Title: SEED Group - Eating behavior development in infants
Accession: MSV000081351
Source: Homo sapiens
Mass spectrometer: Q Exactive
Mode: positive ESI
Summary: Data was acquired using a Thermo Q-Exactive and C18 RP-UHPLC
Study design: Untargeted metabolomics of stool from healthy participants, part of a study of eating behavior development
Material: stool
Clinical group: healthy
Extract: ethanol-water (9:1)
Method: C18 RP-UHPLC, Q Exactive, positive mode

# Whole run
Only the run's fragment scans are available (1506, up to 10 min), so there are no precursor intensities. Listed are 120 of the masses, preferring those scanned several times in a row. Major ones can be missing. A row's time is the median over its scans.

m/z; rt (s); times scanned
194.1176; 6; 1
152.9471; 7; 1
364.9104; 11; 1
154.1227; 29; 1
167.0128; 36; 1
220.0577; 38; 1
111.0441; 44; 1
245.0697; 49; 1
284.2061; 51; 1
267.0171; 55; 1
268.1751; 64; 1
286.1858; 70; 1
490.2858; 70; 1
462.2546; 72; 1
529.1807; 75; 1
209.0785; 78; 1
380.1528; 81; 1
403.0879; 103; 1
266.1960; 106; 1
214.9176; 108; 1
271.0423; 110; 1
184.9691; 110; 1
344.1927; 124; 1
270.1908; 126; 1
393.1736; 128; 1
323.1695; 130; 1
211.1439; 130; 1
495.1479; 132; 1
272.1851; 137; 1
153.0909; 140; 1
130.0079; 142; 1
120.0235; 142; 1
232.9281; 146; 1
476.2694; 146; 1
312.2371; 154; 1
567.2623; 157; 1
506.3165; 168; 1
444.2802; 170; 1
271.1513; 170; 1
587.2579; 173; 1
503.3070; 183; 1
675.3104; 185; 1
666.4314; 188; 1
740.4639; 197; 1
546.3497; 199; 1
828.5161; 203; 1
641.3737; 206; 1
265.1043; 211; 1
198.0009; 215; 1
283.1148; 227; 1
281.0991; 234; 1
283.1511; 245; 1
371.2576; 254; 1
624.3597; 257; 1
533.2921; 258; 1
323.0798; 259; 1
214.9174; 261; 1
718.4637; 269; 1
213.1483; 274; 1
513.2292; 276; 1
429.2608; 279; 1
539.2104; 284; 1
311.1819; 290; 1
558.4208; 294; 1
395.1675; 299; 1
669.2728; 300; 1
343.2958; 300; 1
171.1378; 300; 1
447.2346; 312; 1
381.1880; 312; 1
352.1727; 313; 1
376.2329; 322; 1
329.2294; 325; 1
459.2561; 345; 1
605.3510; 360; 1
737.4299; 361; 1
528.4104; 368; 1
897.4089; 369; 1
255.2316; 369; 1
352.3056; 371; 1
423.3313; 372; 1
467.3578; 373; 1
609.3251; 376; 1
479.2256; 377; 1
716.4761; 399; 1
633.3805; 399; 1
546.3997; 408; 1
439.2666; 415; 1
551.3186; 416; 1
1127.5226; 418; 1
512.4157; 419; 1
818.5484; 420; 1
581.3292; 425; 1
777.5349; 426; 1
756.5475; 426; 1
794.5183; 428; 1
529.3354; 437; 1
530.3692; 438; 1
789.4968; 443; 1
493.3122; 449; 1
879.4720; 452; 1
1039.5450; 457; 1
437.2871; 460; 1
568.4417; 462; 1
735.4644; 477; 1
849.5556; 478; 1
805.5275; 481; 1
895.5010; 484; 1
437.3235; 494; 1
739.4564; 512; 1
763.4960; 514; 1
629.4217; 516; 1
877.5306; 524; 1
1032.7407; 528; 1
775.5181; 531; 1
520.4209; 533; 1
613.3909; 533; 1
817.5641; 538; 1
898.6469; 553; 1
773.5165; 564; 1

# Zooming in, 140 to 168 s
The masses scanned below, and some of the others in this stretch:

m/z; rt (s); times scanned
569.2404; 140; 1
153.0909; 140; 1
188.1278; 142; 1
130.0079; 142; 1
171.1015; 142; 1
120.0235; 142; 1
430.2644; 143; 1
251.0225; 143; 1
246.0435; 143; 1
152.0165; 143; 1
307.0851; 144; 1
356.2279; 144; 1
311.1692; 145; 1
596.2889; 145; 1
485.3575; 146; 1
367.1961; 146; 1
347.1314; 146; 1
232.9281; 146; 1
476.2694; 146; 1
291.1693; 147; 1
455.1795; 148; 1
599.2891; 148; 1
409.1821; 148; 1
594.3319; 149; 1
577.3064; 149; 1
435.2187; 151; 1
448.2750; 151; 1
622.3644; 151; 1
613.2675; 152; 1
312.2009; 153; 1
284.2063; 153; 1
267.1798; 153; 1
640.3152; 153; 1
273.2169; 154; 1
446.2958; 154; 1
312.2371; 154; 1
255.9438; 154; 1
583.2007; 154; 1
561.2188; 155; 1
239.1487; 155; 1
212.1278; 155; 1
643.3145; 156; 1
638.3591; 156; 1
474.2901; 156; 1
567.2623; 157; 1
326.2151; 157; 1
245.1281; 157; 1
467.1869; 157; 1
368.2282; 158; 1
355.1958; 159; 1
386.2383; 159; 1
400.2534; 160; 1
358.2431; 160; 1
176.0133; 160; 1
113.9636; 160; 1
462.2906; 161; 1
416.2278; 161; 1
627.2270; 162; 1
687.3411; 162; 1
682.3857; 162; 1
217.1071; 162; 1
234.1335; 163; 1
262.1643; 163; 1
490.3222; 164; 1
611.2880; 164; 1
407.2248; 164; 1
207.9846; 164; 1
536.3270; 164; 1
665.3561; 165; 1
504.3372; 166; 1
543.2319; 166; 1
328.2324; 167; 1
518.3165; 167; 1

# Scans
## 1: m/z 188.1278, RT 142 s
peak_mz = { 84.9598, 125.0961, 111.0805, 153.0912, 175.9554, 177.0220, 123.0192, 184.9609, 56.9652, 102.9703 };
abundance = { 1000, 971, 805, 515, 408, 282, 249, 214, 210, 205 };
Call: Ion formula C9H18NO3+; adduct and structure open. Estimated probability 0.94.
Annotated peaks: 153.0912 C9H13O2+ loss of H2O + NH3 | 125.0961 C8H13O+ loss of CH5NO2 | 111.0805 C7H11O+ loss of C2H7NO2

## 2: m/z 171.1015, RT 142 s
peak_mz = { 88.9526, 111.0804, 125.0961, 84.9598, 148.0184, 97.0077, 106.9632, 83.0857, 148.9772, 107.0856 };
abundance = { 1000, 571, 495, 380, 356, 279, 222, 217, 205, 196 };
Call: Likely formula C9H14O3 ([M+H]+, ion C9H15O3+). Some main peaks are unassigned, so the spectrum may be mixed.

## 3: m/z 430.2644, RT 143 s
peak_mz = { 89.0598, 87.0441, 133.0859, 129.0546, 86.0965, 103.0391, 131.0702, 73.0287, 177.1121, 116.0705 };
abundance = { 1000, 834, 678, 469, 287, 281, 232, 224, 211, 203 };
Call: Ion formula probably C18H40NO10+. Estimated probability 0.83.
Annotated peaks: 177.1121 C8H17O4+ | 131.0702 C6H11O3+ | 129.0546 C6H9O3+ | 103.0391 C4H7O3+ | 89.0598 C4H9O2+ | 87.0441 C4H7O2+ | 73.0287 C3H5O2+

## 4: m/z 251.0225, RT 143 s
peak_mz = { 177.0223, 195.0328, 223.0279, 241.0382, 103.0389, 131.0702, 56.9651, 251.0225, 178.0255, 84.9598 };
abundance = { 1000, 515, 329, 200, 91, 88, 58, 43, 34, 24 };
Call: Reads as calcium adduct ion (CaC10H11O5+). Estimated probability 0.95.

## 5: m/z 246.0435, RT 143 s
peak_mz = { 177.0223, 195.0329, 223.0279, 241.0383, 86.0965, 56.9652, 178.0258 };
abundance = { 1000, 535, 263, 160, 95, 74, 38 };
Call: Reads as calcium adduct ion (CaC11H12NO3+). Estimated probability 0.63.

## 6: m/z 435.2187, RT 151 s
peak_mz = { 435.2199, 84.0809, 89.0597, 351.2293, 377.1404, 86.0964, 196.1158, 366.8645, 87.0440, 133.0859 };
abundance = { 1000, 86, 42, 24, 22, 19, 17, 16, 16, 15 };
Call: Small ions: 89.0597 C4H9O2+, 87.0440 C4H7O2+, 86.0964 C5H12N+, 84.0809 C5H10N+. Possible markers: 89.0597 (polyethylene glycol unit), 86.0964 (leucine or isoleucine immonium), 84.0809 (lysine or pipecolate immonium).

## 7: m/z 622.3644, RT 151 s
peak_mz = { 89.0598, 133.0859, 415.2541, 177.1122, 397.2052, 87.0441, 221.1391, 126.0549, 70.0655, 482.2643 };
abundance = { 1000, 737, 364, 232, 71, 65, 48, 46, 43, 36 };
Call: Likely formula C26H52O15 ([M+NH4]+, ion C26H56NO15+). Estimated probability 0.71.
Candidates for C26H52O15 [M+NH4]+, with the chance of each: CC1OC(OCCOCCOCCOCCOCCOCCOCCOCCOCCOCCO)C(O)C(O)C1O (in silico): 10% | OCCOCCOCCOCCOCCOCCOCCOCCOCCOCCOC1CC(O)C(O)C(CO)O1 (in silico): 3% | none of these: 87%
Annotated peaks: 415.2541 C18H39O10+ | 221.1391 C10H21O5+ | 177.1122 C8H17O4+ | 89.0598 C4H9O2+ | 87.0441 C4H7O2+

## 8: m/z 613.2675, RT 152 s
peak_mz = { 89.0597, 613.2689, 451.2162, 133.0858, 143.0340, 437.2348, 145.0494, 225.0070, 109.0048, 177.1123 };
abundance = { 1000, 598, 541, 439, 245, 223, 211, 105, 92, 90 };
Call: Ion formula probably C24H46NaO16+. Another ion of the same compound would help confirm this. Estimated probability 0.73.
Annotated peaks: 613.2689 precursor | 451.2162 C18H36NaO11+ | 437.2348 C18H38NaO10+ | 177.1123 C8H17O4+ | 145.0494 C6H9O4+ | 143.0340 C6H7O4+ | 89.0597 C4H9O2+

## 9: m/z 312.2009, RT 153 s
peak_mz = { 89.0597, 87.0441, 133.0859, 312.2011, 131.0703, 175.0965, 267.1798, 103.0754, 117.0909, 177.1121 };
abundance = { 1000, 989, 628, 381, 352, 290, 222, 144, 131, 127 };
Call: Likely formula C13H26O7 ([M+NH4]+, ion C13H30NO7+). Estimated probability 0.78.
Candidates for C13H26O7 [M+NH4]+, with the chance of each: COCCOCCOCCOCCOCCC(=O)OC: 29% | OCCOCCOCCOCCOCCOCC1CO1: 4% | COCCOCCOCCOCCOCCOCC=O: 4% | none of these: 63%
Annotated peaks: 312.2011 precursor | 267.1798 C12H27O6+ loss of CH3NO | 177.1121 C8H17O4+ | 131.0703 C6H11O3+ | 117.0909 C6H13O2+ | 103.0754 C5H11O2+ | 89.0597 C4H9O2+ | 87.0441 C4H7O2+

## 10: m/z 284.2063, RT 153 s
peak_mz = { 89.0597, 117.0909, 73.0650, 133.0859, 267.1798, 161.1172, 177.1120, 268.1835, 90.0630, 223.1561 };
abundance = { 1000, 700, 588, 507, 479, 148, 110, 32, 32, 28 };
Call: [M+NH4]+ of C12H26O6; best candidate, uncertain: 3,6,9,12,15-Pentaoxaheptadecan-1-ol, CCOCCOCCOCCOCCOCCO. Estimated probability 0.62. Likely class: Organooxygen compounds.
Candidates for C12H26O6 [M+NH4]+, with the chance of each: 3,6,9,12,15-Pentaoxaheptadecan-1-ol, CCOCCOCCOCCOCCOCCO: 62% | none of these: 38%
Annotated peaks: 267.1798 C12H27O6+ loss of NH3 | 117.0909 C6H13O2+ | 89.0597 C4H9O2+ | 73.0650 C4H9O+

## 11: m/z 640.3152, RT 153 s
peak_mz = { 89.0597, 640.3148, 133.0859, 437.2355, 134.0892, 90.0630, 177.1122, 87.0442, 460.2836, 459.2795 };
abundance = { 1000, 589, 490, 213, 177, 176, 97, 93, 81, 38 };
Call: Likely formula C26H51NO15 ([M+Na]+, ion C26H51NNaO15+). Another ion of the same compound would help confirm this. Estimated probability 0.83.
Annotated peaks: 640.3148 precursor | 437.2355 C18H38NaO10+ | 177.1122 C8H17O4+ | 89.0597 C4H9O2+ | 87.0442 C4H7O2+

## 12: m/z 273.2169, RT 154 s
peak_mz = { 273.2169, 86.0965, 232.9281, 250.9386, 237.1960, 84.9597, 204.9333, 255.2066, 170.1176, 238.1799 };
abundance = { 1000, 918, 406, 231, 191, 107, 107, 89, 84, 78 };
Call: Ion formula probably C14H29N2O3+. Another ion of the same compound would help confirm this. Estimated probability 0.72.
Annotated peaks: 273.2169 precursor | 255.2066 C14H27N2O2+ loss of H2O | 238.1799 C14H24NO2+ loss of H2O + NH3 | 237.1960 C14H25N2O+ loss of 2 H2O | 170.1176 C9H16NO2+ | 86.0965 C5H12N+

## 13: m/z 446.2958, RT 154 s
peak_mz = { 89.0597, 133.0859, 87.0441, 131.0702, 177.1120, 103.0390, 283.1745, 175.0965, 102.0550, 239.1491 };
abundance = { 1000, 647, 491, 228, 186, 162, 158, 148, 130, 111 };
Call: Likely formula C19H40O10 ([M+NH4]+, ion C19H44NO10+). Estimated probability 0.81. Likely class: Organooxygen compounds.
Annotated peaks: 283.1745 C12H27O7+ | 239.1491 C10H23O6+ | 177.1120 C8H17O4+ | 175.0965 C8H15O4+ | 131.0702 C6H11O3+ | 103.0390 C4H7O3+ | 89.0597 C4H9O2+ | 87.0441 C4H7O2+

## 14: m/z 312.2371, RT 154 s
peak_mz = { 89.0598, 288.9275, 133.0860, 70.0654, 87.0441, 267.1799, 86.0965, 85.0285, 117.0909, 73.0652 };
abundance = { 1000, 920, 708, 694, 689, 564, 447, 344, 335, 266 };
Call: Ion formula probably C14H34NO6+. This spectrum alone may not be enough to confirm it. Estimated probability 0.62.
Annotated peaks: 267.1799 C12H27O6+ loss of C2H7N | 117.0909 C6H13O2+ | 89.0598 C4H9O2+ | 87.0441 C4H7O2+ | 85.0285 C4H5O2+ | 73.0652 C4H9O+

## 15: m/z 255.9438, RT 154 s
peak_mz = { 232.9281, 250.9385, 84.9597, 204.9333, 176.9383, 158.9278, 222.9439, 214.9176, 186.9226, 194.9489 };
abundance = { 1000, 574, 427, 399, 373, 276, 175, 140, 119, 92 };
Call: Reads as inorganic or metal-containing ion. Estimated probability 0.80.

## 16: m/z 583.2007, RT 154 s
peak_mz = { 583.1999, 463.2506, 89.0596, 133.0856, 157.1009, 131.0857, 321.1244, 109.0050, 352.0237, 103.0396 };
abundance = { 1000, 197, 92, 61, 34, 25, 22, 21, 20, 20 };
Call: Small ions: 157.1009 C12H13+, 131.0857 C10H11+, 103.0396 C4H7O3+, 89.0596 C4H9O2+. Possible markers: 89.0596 (polyethylene glycol unit).

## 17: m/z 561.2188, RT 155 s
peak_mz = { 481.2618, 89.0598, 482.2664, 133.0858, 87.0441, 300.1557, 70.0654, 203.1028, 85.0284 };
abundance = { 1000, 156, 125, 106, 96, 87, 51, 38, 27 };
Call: [M+Na]+ of C20H42O14S; best candidate, uncertain: O=S(=O)(O)OCCOCCOCCOCCOCCOCCOCCOCCOCCOCCO. Another ion of the same compound would help confirm this. Estimated probability 0.53.
Annotated peaks: 481.2618 C20H42NaO11+ loss of SO3 | 89.0598 C4H9O2+ | 87.0441 C4H7O2+

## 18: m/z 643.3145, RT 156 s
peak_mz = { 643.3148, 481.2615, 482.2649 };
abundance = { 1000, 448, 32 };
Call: Ion formula probably C26H52NaO16+. This scan alone may not settle the call. Estimated probability 0.69.
Annotated peaks: 643.3148 precursor | 481.2615 C20H42NaO11+

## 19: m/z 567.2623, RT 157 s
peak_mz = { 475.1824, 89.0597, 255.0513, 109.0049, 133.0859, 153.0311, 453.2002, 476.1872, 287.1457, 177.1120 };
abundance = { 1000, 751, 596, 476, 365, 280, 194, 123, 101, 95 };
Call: Small ions: 89.0597 C4H9O2+. Possible markers: 89.0597 (polyethylene glycol unit).

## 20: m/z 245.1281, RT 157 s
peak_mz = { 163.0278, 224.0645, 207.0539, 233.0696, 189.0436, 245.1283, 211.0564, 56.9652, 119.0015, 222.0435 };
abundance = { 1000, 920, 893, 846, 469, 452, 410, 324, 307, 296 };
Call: Ion formula probably C14H17N2O2+. Some main peaks are unassigned, so the spectrum may be mixed.

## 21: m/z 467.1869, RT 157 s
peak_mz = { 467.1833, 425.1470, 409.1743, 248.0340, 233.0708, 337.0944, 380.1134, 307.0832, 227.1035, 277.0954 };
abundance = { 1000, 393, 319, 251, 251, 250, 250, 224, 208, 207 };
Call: No annotation.

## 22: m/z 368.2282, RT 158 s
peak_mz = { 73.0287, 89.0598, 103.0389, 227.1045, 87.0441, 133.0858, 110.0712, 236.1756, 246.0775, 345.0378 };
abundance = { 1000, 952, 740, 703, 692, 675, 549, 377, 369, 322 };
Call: Formula candidates: C16H34NO8+, score 0.32. Small ions: 110.0712 C5H8N3+, 103.0389 C4H7O3+, 89.0598 C4H9O2+, 87.0441 C4H7O2+, 73.0287 C3H5O2+. Possible markers: 110.0712 (histidine immonium), 89.0598 (polyethylene glycol unit).

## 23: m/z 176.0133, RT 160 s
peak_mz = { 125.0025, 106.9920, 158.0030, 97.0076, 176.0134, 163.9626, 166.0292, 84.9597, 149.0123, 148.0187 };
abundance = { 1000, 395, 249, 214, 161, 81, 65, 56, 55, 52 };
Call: Reads as calcium adduct ion (CaC6H6N3O+). Estimated probability 0.83.

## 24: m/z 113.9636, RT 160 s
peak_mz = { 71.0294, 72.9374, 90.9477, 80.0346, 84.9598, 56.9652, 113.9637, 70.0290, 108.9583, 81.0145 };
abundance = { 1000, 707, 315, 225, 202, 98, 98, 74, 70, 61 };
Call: Reads as iron adduct ion (FeC2H4NO+). This scan alone may not settle the call. Estimated probability 0.95.

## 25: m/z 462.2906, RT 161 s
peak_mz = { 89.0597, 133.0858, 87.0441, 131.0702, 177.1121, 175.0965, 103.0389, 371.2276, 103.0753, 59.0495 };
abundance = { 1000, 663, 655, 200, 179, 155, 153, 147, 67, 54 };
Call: Tentatively OCCOCCOCCOCCOCCOCCOCCOCCOCCOCO or a related isomer (C19H40O11, [M+NH4]+). Estimated probability 0.51.
Annotated peaks: 371.2276 C16H35O9+ loss of C3H9NO2 | 177.1121 C8H17O4+ | 175.0965 C8H15O4+ | 131.0702 C6H11O3+ | 103.0753 C5H11O2+ | 103.0389 C4H7O3+ | 89.0597 C4H9O2+ | 87.0441 C4H7O2+ | 59.0495 C3H7O+

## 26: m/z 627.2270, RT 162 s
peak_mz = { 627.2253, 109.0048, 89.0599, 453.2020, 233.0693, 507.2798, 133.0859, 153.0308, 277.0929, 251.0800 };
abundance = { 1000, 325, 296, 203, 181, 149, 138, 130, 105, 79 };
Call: Ion formula probably C24H44KO16+. Another ion of the same compound would help confirm this. Estimated probability 0.51.
Annotated peaks: 627.2253 precursor | 277.0929 C11H17O8+ | 153.0308 C6H10KO2+ | 109.0048 C4H6KO+ | 89.0599 C4H9O2+

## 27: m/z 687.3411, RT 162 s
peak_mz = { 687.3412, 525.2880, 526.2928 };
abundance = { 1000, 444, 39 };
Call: Likely formula C28H56O17 ([M+Na]+, ion C28H56NaO17+). Estimated probability 0.78.
Candidates for C28H56O17 [M+Na]+, with the chance of each: OCCOCCOCCOCCOCCOCCOCCOCCOCCOCCOCCOC1OC(CO)C(O)C(O)C1O (in silico): 18% | none of these: 82%
Annotated peaks: 687.3412 precursor | 525.2880 C22H46NaO12+

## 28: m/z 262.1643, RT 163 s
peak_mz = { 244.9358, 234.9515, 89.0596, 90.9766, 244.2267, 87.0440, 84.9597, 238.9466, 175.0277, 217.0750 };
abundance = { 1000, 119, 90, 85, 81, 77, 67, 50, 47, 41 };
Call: Ion formula probably C12H24NO5+. This scan alone may not settle the call.

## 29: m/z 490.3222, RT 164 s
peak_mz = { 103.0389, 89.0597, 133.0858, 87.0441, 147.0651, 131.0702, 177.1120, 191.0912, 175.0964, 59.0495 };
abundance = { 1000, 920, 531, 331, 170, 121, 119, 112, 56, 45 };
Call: [M+NH4]+ of C21H44O11; best candidate, uncertain: COCCOCCOCCOCCOCCOCCOCCOCCOCCOCCO. Estimated probability 0.53. Likely class: Organooxygen compounds.
Candidates for C21H44O11 [M+NH4]+, with the chance of each: COCCOCCOCCOCCOCCOCCOCCOCCOCCOCCO: 53% | none of these: 47%
Annotated peaks: 191.0912 C8H15O5+ | 177.1120 C8H17O4+ | 175.0964 C8H15O4+ | 147.0651 C6H11O4+ | 131.0702 C6H11O3+ | 103.0389 C4H7O3+ | 89.0597 C4H9O2+ | 87.0441 C4H7O2+ | 59.0495 C3H7O+

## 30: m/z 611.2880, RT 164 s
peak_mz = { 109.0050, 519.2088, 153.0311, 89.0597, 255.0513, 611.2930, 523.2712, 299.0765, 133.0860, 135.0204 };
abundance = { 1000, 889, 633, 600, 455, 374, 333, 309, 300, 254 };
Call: Small ions: 89.0597 C4H9O2+. Possible markers: 89.0597 (polyethylene glycol unit).

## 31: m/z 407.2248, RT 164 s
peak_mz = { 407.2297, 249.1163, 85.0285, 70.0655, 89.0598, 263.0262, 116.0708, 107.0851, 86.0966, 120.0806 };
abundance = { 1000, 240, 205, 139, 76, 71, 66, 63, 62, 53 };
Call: Small ions: 120.0806 C8H10N+, 116.0708 C5H10NO2+, 107.0851 C8H11+, 89.0598 C4H9O2+, 86.0966 C5H12N+, 85.0285 C4H5O2+, 70.0655 C4H8N+. Possible markers: 120.0806 (phenylalanine immonium), 89.0598 (polyethylene glycol unit), 86.0966 (leucine or isoleucine immonium).

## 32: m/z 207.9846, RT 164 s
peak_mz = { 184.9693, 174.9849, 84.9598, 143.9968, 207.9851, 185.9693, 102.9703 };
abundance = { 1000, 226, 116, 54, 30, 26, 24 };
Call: Reads as inorganic or metal-containing ion. Estimated probability 0.80.

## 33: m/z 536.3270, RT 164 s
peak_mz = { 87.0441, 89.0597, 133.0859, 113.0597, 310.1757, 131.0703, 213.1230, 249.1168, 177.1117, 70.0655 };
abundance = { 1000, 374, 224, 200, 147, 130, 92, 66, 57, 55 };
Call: Likely formula C22H46O13 ([M+NH4]+, ion C22H50NO13+). Estimated probability 0.82.
Annotated peaks: 177.1117 C8H17O4+ | 131.0703 C6H11O3+ | 113.0597 C6H9O2+ | 89.0597 C4H9O2+ | 87.0441 C4H7O2+

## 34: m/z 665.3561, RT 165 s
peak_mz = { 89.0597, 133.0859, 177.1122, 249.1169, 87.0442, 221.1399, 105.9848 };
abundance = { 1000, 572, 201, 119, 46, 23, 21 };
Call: Ion formula probably C28H57O17+. Estimated probability 0.88.
Annotated peaks: 177.1122 C8H17O4+ | 89.0597 C4H9O2+ | 87.0442 C4H7O2+

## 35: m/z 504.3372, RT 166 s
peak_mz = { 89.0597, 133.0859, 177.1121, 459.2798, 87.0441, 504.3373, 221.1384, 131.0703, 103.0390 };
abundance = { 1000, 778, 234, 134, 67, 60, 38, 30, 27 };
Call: [M+NH4]+ of C22H46O11; best candidate, uncertain: CCOCCOCCOCCOCCOCCOCCOCCOCCOCCOCCO. Estimated probability 0.64. Likely class: Organooxygen compounds.
Candidates for C22H46O11 [M+NH4]+, with the chance of each: CCOCCOCCOCCOCCOCCOCCOCCOCCOCCOCCO: 64% | OCCOCCOCCOCCOCCCCOCCOCCOCCOCCOCCO: 3% | none of these: 33%
Annotated peaks: 504.3373 precursor | 459.2798 C20H43O11+ loss of C2H7N | 177.1121 C8H17O4+ | 89.0597 C4H9O2+ | 87.0441 C4H7O2+

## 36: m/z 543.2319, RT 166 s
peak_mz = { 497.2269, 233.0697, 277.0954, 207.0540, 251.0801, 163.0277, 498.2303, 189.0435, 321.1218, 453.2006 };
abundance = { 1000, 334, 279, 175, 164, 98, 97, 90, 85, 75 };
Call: Ion formula probably C26H36N2NaO9+. Another ion of the same compound would help confirm this. Estimated probability 0.62.
Annotated peaks: 497.2269 C25H34N2NaO7+ loss of CH2O2 | 321.1218 C17H18N2NaO3+ | 277.0954 C15H14N2NaO2+ | 251.0801 C13H12N2NaO2+

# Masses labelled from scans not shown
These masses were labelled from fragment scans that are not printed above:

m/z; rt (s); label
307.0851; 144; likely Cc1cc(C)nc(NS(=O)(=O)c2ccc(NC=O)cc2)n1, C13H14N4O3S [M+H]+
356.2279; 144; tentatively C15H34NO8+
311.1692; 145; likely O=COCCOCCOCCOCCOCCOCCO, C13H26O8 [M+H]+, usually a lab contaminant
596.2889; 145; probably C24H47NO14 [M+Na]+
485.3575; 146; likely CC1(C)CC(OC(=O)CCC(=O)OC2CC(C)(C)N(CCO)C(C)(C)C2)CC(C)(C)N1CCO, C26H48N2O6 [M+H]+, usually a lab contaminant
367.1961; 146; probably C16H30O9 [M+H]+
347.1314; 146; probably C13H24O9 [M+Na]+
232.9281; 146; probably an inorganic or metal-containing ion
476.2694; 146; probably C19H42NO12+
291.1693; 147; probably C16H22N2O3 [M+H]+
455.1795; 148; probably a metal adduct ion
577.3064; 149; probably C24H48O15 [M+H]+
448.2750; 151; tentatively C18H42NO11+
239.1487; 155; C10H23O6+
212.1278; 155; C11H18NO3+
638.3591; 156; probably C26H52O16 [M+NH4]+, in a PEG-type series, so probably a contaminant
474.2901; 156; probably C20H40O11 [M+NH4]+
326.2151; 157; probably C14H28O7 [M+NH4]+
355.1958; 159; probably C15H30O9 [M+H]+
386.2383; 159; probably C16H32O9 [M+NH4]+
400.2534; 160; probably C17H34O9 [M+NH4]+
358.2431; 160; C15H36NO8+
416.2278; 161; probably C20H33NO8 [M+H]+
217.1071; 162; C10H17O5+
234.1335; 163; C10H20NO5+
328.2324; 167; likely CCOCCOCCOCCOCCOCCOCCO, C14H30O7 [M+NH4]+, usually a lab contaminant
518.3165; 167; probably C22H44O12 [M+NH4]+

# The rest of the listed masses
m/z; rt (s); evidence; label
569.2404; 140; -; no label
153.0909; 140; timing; probably [M+H-H2O]+ of the molecule that gives 171.1015 (C9H14O3)
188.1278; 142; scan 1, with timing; probably [M+NH4]+ of the molecule that gives 171.1015 (C9H14O3)
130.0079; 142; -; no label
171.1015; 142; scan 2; probably C9H14O3 [M+H]+ (the spectrum may be mixed)
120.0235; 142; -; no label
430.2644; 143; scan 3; tentatively C18H40NO10+
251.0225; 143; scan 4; probably a calcium adduct ion
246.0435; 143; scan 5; probably a calcium adduct ion
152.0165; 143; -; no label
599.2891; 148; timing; probably [M+Na]+ of the molecule that gives 577.3064 (C24H48O15)
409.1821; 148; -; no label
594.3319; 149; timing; probably [M+NH4]+ of the molecule that gives 577.3064 (C24H48O15)
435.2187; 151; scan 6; no label
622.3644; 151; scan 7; probably C26H52O15 [M+NH4]+
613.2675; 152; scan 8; tentatively C24H46NaO16+
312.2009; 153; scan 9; probably C13H26O7 [M+NH4]+
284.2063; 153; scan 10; tentatively 3,6,9,12,15-Pentaoxaheptadecan-1-ol, C12H26O6 [M+NH4]+, usually a lab contaminant
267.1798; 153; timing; probably [M+H]+ of the molecule that gives 284.2063 (tentatively 3,6,9,12,15-Pentaoxaheptadecan-1-ol), usually a lab contaminant
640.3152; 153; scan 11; probably C26H51NO15 [M+Na]+
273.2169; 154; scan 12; tentatively C14H29N2O3+
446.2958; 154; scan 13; probably C19H40O10 [M+NH4]+
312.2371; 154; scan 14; tentatively C14H34NO6+
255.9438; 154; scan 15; probably an inorganic or metal-containing ion
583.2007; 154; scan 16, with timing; probably [M+2Na-H]+ of the molecule that gives 561.2188 (tentatively O=S(=O)(O)OCCOCCOCCOCCOCCOCCOCCOCCOCCOCCO), usually a lab contaminant
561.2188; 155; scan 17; tentatively O=S(=O)(O)OCCOCCOCCOCCOCCOCCOCCOCCOCCOCCO, C20H42O14S [M+Na]+, usually a lab contaminant
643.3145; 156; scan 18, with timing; probably [M+Na]+ of the molecule that gives 638.3591 (C26H52O16), in a PEG-type series, so probably a contaminant
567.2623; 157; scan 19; no label
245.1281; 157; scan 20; tentatively C14H17N2O2+ (the spectrum may be mixed)
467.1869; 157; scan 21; no label
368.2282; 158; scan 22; no label
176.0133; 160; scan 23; probably a calcium adduct ion
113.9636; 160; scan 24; probably an iron adduct ion
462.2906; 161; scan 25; tentatively OCCOCCOCCOCCOCCOCCOCCOCCOCCOCO or an isomer, C19H40O11 [M+NH4]+, usually a lab contaminant
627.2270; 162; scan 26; tentatively C24H44KO16+
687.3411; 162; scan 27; probably C28H56O17 [M+Na]+, in a PEG-type series, so probably a contaminant
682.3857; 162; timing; probably [M+NH4]+ of the molecule that gives 687.3411 (C28H56O17), in a PEG-type series, so probably a contaminant
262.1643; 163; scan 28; tentatively C12H24NO5+
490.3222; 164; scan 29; tentatively COCCOCCOCCOCCOCCOCCOCCOCCOCCOCCO, C21H44O11 [M+NH4]+, usually a lab contaminant
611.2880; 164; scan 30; no label
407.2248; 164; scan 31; no label
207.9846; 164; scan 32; probably an inorganic or metal-containing ion
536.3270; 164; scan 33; probably C22H46O13 [M+NH4]+
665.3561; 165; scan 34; tentatively C28H57O17+
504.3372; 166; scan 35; tentatively CCOCCOCCOCCOCCOCCOCCOCCOCCOCCOCCO, C22H46O11 [M+NH4]+, usually a lab contaminant
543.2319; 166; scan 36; tentatively C26H36N2NaO9+

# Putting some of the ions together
- At 142 s, 3 masses probably come from one molecule, C9H14O3: 171.1015 [M+H]+, 188.1278 [M+NH4]+ and 153.0909 [M+H-H2O]+.
- At 149 s, 3 masses probably come from one molecule, C24H48O15: 577.3064 [M+H]+, 599.2891 [M+Na]+ and 594.3319 [M+NH4]+.
- At 153 s, 2 masses probably come from one molecule, tentatively 3,6,9,12,15-Pentaoxaheptadecan-1-ol (C12H26O6), usually a lab contaminant: 284.2063 [M+NH4]+ and 267.1798 [M+H]+.
- At 155 s, 2 masses probably come from one molecule, tentatively O=S(=O)(O)OCCOCCOCCOCCOCCOCCOCCOCCOCCOCCO (C20H42O14S), usually a lab contaminant: 561.2188 [M+Na]+ and 583.2007 [M+2Na-H]+.
- At 156 s, 2 masses probably come from one molecule, C26H52O16, in a PEG-type series, so probably a contaminant: 638.3591 [M+NH4]+ and 643.3145 [M+Na]+.
- At 162 s, 2 masses probably come from one molecule, C28H56O17, in a PEG-type series, so probably a contaminant: 687.3411 [M+Na]+ and 682.3857 [M+NH4]+.